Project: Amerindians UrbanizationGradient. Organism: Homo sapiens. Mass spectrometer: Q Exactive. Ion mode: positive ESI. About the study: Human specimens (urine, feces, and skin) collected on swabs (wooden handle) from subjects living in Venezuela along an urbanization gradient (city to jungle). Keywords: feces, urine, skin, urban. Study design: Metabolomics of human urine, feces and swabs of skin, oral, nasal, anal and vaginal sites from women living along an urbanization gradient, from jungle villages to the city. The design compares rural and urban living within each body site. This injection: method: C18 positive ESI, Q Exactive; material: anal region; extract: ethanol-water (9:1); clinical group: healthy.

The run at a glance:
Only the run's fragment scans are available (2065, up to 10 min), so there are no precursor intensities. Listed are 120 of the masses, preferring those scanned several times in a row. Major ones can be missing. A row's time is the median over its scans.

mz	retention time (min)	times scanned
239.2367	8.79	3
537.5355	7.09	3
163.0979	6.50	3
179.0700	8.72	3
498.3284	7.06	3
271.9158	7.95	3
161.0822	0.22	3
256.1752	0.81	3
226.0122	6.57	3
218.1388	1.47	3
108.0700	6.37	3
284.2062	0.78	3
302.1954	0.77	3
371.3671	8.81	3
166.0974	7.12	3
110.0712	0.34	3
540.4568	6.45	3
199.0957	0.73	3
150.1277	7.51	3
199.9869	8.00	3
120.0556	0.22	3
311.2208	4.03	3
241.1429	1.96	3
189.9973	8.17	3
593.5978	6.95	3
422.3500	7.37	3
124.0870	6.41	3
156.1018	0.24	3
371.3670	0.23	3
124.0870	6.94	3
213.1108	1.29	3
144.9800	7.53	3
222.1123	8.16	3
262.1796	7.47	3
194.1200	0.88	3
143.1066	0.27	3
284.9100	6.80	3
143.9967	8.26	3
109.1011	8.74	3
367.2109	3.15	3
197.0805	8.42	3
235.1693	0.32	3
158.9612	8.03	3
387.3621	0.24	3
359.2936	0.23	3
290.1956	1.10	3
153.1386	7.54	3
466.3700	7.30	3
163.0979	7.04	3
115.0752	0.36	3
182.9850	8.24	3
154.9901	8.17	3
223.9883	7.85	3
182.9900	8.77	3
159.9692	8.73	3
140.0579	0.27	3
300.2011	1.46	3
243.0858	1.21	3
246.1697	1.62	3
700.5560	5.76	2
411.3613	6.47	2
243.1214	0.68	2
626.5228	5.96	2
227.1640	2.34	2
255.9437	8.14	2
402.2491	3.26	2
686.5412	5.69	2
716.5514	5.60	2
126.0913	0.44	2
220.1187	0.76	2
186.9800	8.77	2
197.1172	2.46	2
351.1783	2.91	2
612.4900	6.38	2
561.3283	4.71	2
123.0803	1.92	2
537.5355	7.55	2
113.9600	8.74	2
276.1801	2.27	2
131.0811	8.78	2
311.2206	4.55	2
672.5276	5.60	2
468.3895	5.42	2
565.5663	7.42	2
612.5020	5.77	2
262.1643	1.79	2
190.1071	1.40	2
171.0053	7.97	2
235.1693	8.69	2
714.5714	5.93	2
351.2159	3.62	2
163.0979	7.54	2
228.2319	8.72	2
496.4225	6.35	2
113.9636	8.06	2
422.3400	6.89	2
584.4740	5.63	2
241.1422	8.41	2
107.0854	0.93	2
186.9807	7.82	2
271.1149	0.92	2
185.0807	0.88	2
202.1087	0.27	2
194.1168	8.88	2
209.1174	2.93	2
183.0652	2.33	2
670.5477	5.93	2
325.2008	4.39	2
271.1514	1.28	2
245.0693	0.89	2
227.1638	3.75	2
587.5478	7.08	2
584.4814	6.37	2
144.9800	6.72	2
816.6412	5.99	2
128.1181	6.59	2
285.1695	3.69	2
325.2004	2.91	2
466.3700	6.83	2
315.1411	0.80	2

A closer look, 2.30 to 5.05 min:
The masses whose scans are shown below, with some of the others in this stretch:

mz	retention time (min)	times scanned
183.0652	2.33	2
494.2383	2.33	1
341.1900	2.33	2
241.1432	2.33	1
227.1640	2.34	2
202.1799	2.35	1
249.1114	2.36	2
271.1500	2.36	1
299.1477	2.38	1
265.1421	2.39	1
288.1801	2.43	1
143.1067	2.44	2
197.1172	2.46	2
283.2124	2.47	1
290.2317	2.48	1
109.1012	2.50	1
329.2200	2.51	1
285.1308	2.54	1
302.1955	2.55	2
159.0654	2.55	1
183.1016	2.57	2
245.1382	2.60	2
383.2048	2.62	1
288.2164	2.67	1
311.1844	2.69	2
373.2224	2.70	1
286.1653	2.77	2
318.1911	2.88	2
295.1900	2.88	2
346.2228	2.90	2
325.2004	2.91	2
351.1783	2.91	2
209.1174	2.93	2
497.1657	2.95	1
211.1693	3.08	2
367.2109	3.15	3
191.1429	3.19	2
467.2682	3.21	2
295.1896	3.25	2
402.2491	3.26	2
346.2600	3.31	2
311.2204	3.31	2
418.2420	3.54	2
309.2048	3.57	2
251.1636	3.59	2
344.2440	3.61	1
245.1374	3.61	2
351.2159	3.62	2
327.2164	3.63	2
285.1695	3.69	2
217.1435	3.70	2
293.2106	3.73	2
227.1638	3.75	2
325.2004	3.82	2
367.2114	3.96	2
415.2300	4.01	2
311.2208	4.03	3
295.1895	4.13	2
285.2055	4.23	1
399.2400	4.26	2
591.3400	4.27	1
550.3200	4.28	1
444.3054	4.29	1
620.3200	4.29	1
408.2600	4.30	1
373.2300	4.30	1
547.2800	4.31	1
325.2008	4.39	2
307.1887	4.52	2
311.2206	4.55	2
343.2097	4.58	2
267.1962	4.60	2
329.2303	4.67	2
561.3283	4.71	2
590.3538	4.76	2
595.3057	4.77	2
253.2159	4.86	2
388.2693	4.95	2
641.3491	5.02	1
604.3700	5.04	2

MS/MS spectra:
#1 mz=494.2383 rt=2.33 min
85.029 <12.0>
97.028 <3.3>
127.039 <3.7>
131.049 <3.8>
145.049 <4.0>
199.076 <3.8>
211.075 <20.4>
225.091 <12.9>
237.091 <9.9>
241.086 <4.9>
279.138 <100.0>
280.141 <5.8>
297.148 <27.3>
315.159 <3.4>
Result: Likely formula C25H32O9 ([M+NH4]+, ion C25H36NO9+). Some main peaks are unassigned, so the spectrum may be mixed.

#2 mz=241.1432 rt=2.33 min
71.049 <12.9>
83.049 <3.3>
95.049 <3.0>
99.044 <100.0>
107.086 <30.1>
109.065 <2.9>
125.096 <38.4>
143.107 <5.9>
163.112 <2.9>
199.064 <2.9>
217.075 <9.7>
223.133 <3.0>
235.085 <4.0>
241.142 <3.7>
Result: Likely formula C13H20O4 ([M+H]+, ion C13H21O4+).
Annotated peaks:
241.142 precursor
143.107 C8H15O2+
107.086 C8H11+
99.044 C5H7O2+
71.049 C4H7O+
Ranked candidates for C13H20O4 [M+H]+:
6,6-dimethylundecane-2,5,7,10-tetrone, CC(=O)CCC(=O)C(C)(C)C(=O)CCC(C)=O (in silico) (0.13)
tridecane-2,5,9,12-tetrone, CC(=O)CCC(=O)CCCC(=O)CCC(C)=O (0.08)
CC12CCC3(OO1)C(C)(C)CCC(=O)C3(C)O2 (0.03)
none of these (0.76)

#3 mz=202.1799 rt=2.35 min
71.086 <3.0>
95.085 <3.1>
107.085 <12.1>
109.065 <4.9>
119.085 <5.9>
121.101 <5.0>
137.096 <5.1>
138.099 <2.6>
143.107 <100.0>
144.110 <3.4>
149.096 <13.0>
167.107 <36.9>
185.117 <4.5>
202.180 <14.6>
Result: [M]+ of C11H24NO2; best candidate, uncertain: Hexanoylcholine, CCCCCC(=O)OCC[N+](C)(C)C. Likely class: Organonitrogen compounds.
Annotated peaks:
202.180 precursor
143.107 C8H15O2+
109.065 C7H9O+
107.085 C8H11+
Ranked candidates for C11H24NO2 [M]+:
Hexanoylcholine, CCCCCC(=O)OCC[N+](C)(C)C (0.60)
none of these (0.40)

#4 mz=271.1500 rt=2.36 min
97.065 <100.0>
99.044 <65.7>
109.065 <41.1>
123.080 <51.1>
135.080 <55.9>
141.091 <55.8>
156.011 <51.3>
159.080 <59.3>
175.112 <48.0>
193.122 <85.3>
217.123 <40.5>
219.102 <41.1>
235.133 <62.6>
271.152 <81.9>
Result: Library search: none. No formula scored well.

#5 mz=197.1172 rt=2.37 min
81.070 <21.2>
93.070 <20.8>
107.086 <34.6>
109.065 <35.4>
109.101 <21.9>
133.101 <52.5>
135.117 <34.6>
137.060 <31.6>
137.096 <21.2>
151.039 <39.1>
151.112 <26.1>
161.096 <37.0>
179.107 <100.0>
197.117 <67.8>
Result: [M+H]+ of C11H16O3, probably Loliolide, CC1(C)CC(O)CC2(C)OC(=O)C=C12. Likely class: Benzofurans.
Annotated peaks:
197.117 precursor
179.107 C11H15O2+
161.096 C11H13O+
151.112 C10H15O+
137.096 C9H13O+
137.060 C8H9O2+
135.117 C10H15+
133.101 C10H13+
109.101 C8H13+
109.065 C7H9O+
107.086 C8H11+
93.070 C7H9+
81.070 C6H9+
Ranked candidates for C11H16O3 [M+H]+:
Loliolide, CC1(C)CC(O)CC2(C)OC(=O)C=C12 (0.80)
none of these (0.20)

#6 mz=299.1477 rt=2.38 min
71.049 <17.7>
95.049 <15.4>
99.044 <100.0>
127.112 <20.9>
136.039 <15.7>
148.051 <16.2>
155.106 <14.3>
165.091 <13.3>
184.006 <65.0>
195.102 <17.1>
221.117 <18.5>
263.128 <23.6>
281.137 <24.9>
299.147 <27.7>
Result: Ion formula C15H23O6+; adduct and structure open. This scan alone may not settle the call.
Annotated peaks:
299.147 precursor
281.137 C15H21O5+
263.128 C15H19O4+
221.117 C13H17O3+
195.102 C11H15O3+
165.091 C10H13O2+
155.106 C9H15O2+
127.112 C8H15O+
99.044 C5H7O2+
95.049 C6H7O+
71.049 C4H7O+

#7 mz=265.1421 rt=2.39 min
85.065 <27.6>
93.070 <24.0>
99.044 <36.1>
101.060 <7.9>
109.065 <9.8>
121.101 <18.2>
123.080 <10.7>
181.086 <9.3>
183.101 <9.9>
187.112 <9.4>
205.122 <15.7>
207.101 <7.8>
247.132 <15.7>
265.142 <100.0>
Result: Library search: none. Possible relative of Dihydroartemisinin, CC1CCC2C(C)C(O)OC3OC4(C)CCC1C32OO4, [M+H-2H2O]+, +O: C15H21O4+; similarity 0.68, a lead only. Tentative formulas, best first: C15H21O4+ 0.89. Under C15H21O4+: assigned ions: 247.132 C15H19O3+, 207.101 C12H15O3+, 205.122 C13H17O2+, 187.112 C13H15O+, 183.101 C10H15O3+, 181.086 C10H13O3+, 109.065 C7H9O+, 101.060 C5H9O2+, 99.044 C5H7O2+, 93.070 C7H9+, 85.065 C5H9O+. Mass differences fit H2O to 247.132, C2H4O2 to 205.122.

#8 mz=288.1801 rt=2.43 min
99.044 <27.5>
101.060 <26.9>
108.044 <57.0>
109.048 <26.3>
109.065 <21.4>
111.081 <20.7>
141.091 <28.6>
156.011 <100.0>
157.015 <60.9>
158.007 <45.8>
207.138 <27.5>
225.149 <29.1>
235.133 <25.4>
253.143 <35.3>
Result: Likely formula C14H25NO5 ([M+H]+, ion C14H26NO5+). Likely class: Carboxylic acids and derivatives. This scan alone may not settle the call.
Annotated peaks:
253.143 C14H21O4+
235.133 C14H19O3+
225.149 C13H21O3+
207.138 C13H19O2+
141.091 C8H13O2+
111.081 C7H11O+
109.065 C7H9O+
108.044 C6H6NO+
101.060 C5H9O2+
99.044 C5H7O2+

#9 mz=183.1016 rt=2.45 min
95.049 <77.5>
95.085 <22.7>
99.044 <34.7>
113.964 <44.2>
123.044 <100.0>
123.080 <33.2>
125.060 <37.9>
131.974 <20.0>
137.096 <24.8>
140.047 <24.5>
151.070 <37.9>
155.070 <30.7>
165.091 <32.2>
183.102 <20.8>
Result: Likely formula C10H14O3 ([M+H]+, ion C10H15O3+).
Annotated peaks:
183.102 precursor
165.091 C10H13O2+
155.070 C8H11O3+
140.047 C7H8O3+•
137.096 C9H13O+
125.060 C7H9O2+
123.044 C7H7O2+
99.044 C5H7O2+
95.085 C7H11+
95.049 C6H7O+

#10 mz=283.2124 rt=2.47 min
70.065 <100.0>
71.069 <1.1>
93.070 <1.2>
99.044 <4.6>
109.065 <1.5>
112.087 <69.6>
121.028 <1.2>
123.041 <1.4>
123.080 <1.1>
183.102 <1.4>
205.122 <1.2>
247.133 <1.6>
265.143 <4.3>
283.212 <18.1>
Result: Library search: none. Tentative formulas, best first: C14H27N4O2+ 0.66. The first would be C14H26N4O2 as [M+H]+. Under C14H27N4O2+: fragments: 112.087 C5H10N3+, 99.044 C5H7O2+, 70.065 C4H8N+.

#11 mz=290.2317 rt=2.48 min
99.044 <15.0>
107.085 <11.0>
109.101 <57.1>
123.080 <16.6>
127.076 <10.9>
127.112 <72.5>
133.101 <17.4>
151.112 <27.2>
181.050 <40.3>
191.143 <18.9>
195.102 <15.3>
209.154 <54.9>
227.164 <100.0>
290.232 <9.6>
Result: Likely formula C15H28O4 ([M+NH4]+, ion C15H32NO4+).
Annotated peaks:
290.232 precursor
227.164 C13H23O3+
209.154 C13H21O2+
191.143 C13H19O+
151.112 C10H15O+
133.101 C10H13+
127.112 C8H15O+
127.076 C7H11O2+
109.101 C8H13+
107.085 C8H11+
99.044 C5H7O2+

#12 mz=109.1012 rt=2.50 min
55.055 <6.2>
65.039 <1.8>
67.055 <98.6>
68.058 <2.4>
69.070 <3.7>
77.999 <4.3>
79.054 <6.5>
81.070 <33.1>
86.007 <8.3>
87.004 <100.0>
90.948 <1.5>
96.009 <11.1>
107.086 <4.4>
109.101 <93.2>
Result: Ion formula C8H13+; adduct and structure open.
Annotated peaks:
109.101 precursor
81.070 C6H9+
79.054 C6H7+
67.055 C5H7+
55.055 C4H7+

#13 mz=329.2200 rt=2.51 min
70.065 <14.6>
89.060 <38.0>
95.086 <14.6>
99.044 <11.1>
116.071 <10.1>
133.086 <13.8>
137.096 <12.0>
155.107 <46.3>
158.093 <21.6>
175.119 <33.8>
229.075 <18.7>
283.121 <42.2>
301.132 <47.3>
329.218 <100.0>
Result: Tentative composition C15H29N4O4+.
Annotated peaks:
329.218 precursor
175.119 C6H15N4O2+
158.093 C6H12N3O2+
155.107 C9H15O2+
137.096 C9H13O+
116.071 C5H10NO2+
99.044 C5H7O2+
95.086 C7H11+
70.065 C4H8N+

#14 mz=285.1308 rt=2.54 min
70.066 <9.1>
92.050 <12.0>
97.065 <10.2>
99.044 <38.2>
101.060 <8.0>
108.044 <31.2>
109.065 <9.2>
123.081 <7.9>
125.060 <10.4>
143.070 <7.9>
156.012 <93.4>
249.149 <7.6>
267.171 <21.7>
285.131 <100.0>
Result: Tentative composition C12H22NaO6+. This ion alone may not settle the call.

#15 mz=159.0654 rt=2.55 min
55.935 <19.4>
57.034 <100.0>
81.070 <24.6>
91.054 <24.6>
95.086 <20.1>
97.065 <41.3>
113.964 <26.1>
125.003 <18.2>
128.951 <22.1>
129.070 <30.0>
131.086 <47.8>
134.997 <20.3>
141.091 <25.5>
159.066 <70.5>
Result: Likely formula C7H10O4 ([M+H]+, ion C7H11O4+).

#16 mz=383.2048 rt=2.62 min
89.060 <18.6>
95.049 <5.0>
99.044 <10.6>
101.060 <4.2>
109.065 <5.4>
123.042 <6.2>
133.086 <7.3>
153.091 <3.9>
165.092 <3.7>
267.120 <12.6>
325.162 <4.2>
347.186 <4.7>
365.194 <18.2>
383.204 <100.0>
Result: Tentative composition C18H32NaO7+. This scan alone may not settle the call.
Annotated peaks:
383.204 precursor
365.194 C18H30NaO6+
325.162 C15H26NaO6+
267.120 C12H20NaO5+
165.092 C10H13O2+
153.091 C9H13O2+
133.086 C6H13O3+
123.042 C5H8NaO2+
109.065 C7H9O+
101.060 C5H9O2+
99.044 C5H7O2+
95.049 C6H7O+
89.060 C4H9O2+

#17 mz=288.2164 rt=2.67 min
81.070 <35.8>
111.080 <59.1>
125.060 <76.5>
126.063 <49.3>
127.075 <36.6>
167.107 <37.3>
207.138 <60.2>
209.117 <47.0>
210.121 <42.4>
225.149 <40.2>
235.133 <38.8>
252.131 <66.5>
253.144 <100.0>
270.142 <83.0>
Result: Tentative composition C15H30NO4+. This scan alone may not settle the call.
Annotated peaks:
225.149 C13H21O3+
207.138 C13H19O2+
127.075 C7H11O2+
125.060 C7H9O2+
111.080 C7H11O+
81.070 C6H9+

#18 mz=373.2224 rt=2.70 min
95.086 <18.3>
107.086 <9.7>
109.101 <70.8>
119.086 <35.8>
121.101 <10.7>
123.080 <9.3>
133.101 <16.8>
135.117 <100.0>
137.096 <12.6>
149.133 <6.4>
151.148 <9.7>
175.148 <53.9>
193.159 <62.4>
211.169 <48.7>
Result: Likely formula C19H32O7 ([M+H]+, ion C19H33O7+).
Annotated peaks:
211.169 C13H23O2+
193.159 C13H21O+
175.148 C13H19+
151.148 C11H19+
149.133 C11H17+
137.096 C9H13O+
135.117 C10H15+
133.101 C10H13+
119.086 C9H11+
109.101 C8H13+
107.086 C8H11+
95.086 C7H11+
Ranked candidates for C19H32O7 [M+H]+:
CC1=CC(=O)CC(C)(C)C1CCC(C)OC1OC(CO)C(O)C(O)C1O (0.12)
none of these (0.88)

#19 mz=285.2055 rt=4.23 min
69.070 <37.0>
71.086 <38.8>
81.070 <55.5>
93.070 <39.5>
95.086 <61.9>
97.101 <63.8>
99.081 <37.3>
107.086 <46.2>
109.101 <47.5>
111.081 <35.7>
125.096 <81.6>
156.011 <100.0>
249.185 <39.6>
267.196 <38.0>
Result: Ion formula C16H29O4+; adduct and structure open.
Annotated peaks:
267.196 C16H27O3+
249.185 C16H25O2+
111.081 C7H11O+
109.101 C8H13+
107.086 C8H11+
99.081 C6H11O+
97.101 C7H13+
95.086 C7H11+
93.070 C7H9+
81.070 C6H9+
71.086 C5H11+
69.070 C5H9+

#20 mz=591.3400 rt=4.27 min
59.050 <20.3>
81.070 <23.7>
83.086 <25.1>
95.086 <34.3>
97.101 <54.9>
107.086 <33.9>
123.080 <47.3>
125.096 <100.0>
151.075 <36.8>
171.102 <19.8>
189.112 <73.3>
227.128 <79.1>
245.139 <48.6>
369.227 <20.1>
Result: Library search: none. Tentative formulas, best first: C29H51O12+ 0.16. Fragments with one fitting formula: 171.102 C9H15O3+, 107.086 C8H11+, 97.101 C7H13+, 95.086 C7H11+, 83.086 C6H11+, 81.070 C6H9+, 59.050 C3H7O+.

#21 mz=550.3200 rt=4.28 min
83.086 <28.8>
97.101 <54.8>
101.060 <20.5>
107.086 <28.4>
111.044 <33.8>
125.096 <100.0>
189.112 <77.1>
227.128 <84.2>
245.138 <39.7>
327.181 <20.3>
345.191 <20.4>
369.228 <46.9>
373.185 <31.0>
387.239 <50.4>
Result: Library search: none. Tentative formulas, best first: C26H48NO11+ 0.29. Fragments with one fitting formula: 111.044 C6H7O2+, 107.086 C8H11+, 101.060 C5H9O2+, 97.101 C7H13+, 83.086 C6H11+.

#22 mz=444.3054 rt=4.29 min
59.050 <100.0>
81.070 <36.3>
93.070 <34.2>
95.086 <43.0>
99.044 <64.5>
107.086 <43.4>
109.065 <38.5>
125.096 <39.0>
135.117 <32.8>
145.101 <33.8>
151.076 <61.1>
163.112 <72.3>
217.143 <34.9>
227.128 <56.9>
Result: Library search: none. Tentative formulas, best first: C22H42N3O6+ 0.12. Fragments with one fitting formula: 163.112 C11H15O+, 145.101 C11H13+, 135.117 C10H15+, 109.065 C7H9O+, 107.086 C8H11+, 99.044 C5H7O2+, 95.086 C7H11+, 93.070 C7H9+, 81.070 C6H9+, 59.050 C3H7O+.

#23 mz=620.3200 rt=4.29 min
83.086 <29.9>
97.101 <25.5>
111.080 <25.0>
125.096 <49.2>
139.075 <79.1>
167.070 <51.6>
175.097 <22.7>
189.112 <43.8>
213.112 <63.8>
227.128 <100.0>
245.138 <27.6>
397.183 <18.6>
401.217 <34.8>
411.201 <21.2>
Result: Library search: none. Tentative formulas, best first: C36H46NO8+ 0.08. Fragments with one fitting formula: 111.080 C7H11O+, 97.101 C7H13+, 83.086 C6H11+.

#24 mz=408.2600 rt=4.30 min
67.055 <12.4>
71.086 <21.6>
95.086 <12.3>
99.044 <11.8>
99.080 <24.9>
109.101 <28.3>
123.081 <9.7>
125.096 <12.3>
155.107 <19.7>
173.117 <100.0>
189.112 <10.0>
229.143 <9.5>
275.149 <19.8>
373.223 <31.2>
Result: Tentative composition C19H38NO8+.
Annotated peaks:
373.223 C19H33O7+
275.149 C13H23O6+
229.143 C12H21O4+
189.112 C9H17O4+
173.117 C9H17O3+
155.107 C9H15O2+
109.101 C8H13+
99.080 C6H11O+
99.044 C5H7O2+
95.086 C7H11+
71.086 C5H11+
67.055 C5H7+

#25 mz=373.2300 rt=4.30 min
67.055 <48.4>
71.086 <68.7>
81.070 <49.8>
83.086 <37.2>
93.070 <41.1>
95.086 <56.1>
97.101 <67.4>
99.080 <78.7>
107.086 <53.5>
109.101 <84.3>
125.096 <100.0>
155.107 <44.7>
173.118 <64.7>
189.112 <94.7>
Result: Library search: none. No formula scored well. Fragments with one fitting formula: 173.118 C9H17O3+, 155.107 C9H15O2+, 109.101 C8H13+, 107.086 C8H11+, 99.080 C6H11O+, 97.101 C7H13+, 95.086 C7H11+, 93.070 C7H9+, 83.086 C6H11+, 81.070 C6H9+, 71.086 C5H11+, 67.055 C5H7+.

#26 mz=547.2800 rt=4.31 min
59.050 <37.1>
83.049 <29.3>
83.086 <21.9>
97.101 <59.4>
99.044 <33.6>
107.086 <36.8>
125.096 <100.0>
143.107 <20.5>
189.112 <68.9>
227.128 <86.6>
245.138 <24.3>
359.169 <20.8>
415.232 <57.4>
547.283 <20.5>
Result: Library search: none. No formula scored well. Fragments with one fitting formula: 143.107 C8H15O2+, 107.086 C8H11+, 99.044 C5H7O2+, 97.101 C7H13+, 83.086 C6H11+, 83.049 C5H7O+, 59.050 C3H7O+.

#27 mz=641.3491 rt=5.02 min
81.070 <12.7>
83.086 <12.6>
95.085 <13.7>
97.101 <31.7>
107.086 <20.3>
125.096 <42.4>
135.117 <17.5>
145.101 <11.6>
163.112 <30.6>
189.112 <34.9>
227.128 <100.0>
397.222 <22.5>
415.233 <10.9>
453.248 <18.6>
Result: Tentative composition C31H54NaO12+. This ion alone may not settle the call.
Annotated peaks:
415.233 C21H35O8+
397.222 C21H33O7+
227.128 C12H19O4+
189.112 C9H17O4+
163.112 C11H15O+
145.101 C11H13+
135.117 C10H15+
107.086 C8H11+
97.101 C7H13+
95.085 C7H11+
83.086 C6H11+
81.070 C6H9+

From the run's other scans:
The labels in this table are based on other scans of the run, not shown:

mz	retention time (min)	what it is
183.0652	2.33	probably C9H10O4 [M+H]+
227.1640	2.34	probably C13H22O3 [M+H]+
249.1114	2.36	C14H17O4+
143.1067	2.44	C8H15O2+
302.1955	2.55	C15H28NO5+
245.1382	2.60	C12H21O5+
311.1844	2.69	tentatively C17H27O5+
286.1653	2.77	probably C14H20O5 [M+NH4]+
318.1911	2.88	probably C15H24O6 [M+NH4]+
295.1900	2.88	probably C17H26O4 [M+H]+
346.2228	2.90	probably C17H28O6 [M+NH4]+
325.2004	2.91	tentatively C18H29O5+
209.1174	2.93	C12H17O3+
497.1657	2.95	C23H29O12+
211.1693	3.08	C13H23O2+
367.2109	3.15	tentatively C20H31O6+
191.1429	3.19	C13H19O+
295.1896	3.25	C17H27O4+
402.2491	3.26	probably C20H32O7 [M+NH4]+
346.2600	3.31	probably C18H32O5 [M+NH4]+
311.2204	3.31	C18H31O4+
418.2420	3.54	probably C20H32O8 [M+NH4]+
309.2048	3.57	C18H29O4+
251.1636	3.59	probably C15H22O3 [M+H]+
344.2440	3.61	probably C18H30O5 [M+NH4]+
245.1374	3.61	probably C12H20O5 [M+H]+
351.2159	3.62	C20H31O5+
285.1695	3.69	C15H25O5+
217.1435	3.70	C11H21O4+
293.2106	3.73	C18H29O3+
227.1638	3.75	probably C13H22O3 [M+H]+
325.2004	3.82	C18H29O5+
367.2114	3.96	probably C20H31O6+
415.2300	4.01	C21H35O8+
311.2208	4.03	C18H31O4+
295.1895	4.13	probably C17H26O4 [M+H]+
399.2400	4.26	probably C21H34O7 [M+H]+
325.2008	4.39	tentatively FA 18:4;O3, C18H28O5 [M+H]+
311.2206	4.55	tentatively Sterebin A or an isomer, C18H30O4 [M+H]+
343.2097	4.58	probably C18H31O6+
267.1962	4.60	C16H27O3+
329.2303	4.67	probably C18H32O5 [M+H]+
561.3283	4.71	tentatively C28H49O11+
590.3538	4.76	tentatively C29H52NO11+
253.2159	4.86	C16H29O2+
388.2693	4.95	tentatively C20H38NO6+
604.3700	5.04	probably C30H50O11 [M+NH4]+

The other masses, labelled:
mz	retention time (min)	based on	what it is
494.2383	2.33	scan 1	probably C25H32O9 [M+NH4]+ (the spectrum may be mixed)
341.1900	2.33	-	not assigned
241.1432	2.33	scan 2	probably C13H20O4 [M+H]+
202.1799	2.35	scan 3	tentatively Hexanoylcholine, C11H24NO2 [M]+
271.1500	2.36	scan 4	not assigned
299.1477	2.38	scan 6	probably C15H23O6+
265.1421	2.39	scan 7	not assigned
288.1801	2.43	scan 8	probably C14H25NO5 [M+H]+
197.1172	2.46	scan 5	likely Loliolide, C11H16O3 [M+H]+
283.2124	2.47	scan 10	not assigned
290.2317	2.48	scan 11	probably C15H28O4 [M+NH4]+
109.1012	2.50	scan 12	C8H13+
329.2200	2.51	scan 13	tentatively C15H29N4O4+
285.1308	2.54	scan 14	tentatively C12H22NaO6+
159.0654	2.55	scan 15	probably C7H10O4 [M+H]+
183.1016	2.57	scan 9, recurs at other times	probably C10H14O3 [M+H]+ (perhaps background, or a peak's tail)
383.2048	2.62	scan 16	tentatively C18H32NaO7+
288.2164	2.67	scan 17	tentatively C15H30NO4+
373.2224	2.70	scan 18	probably C19H32O7 [M+H]+
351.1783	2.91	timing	probably [M+Na]+ of the molecule that gives 346.2228 (C17H28O6)
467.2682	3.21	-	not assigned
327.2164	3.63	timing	probably [M+H]+ of the molecule that gives 344.2440 (C18H30O5)
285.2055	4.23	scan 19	C16H29O4+
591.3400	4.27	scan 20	not assigned
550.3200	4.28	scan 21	not assigned
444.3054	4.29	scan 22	not assigned
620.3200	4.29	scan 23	not assigned
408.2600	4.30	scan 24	tentatively C19H38NO8+
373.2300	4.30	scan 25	not assigned
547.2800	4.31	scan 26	not assigned
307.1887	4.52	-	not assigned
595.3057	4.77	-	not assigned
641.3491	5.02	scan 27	tentatively C31H54NaO12+

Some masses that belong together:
- At 2.90 min, 2 masses probably come from one molecule, C17H28O6: 346.2228 [M+NH4]+ and 351.1783 [M+Na]+.
- At 3.61 min, 2 masses probably come from one molecule, C18H30O5: 344.2440 [M+NH4]+ and 327.2164 [M+H]+.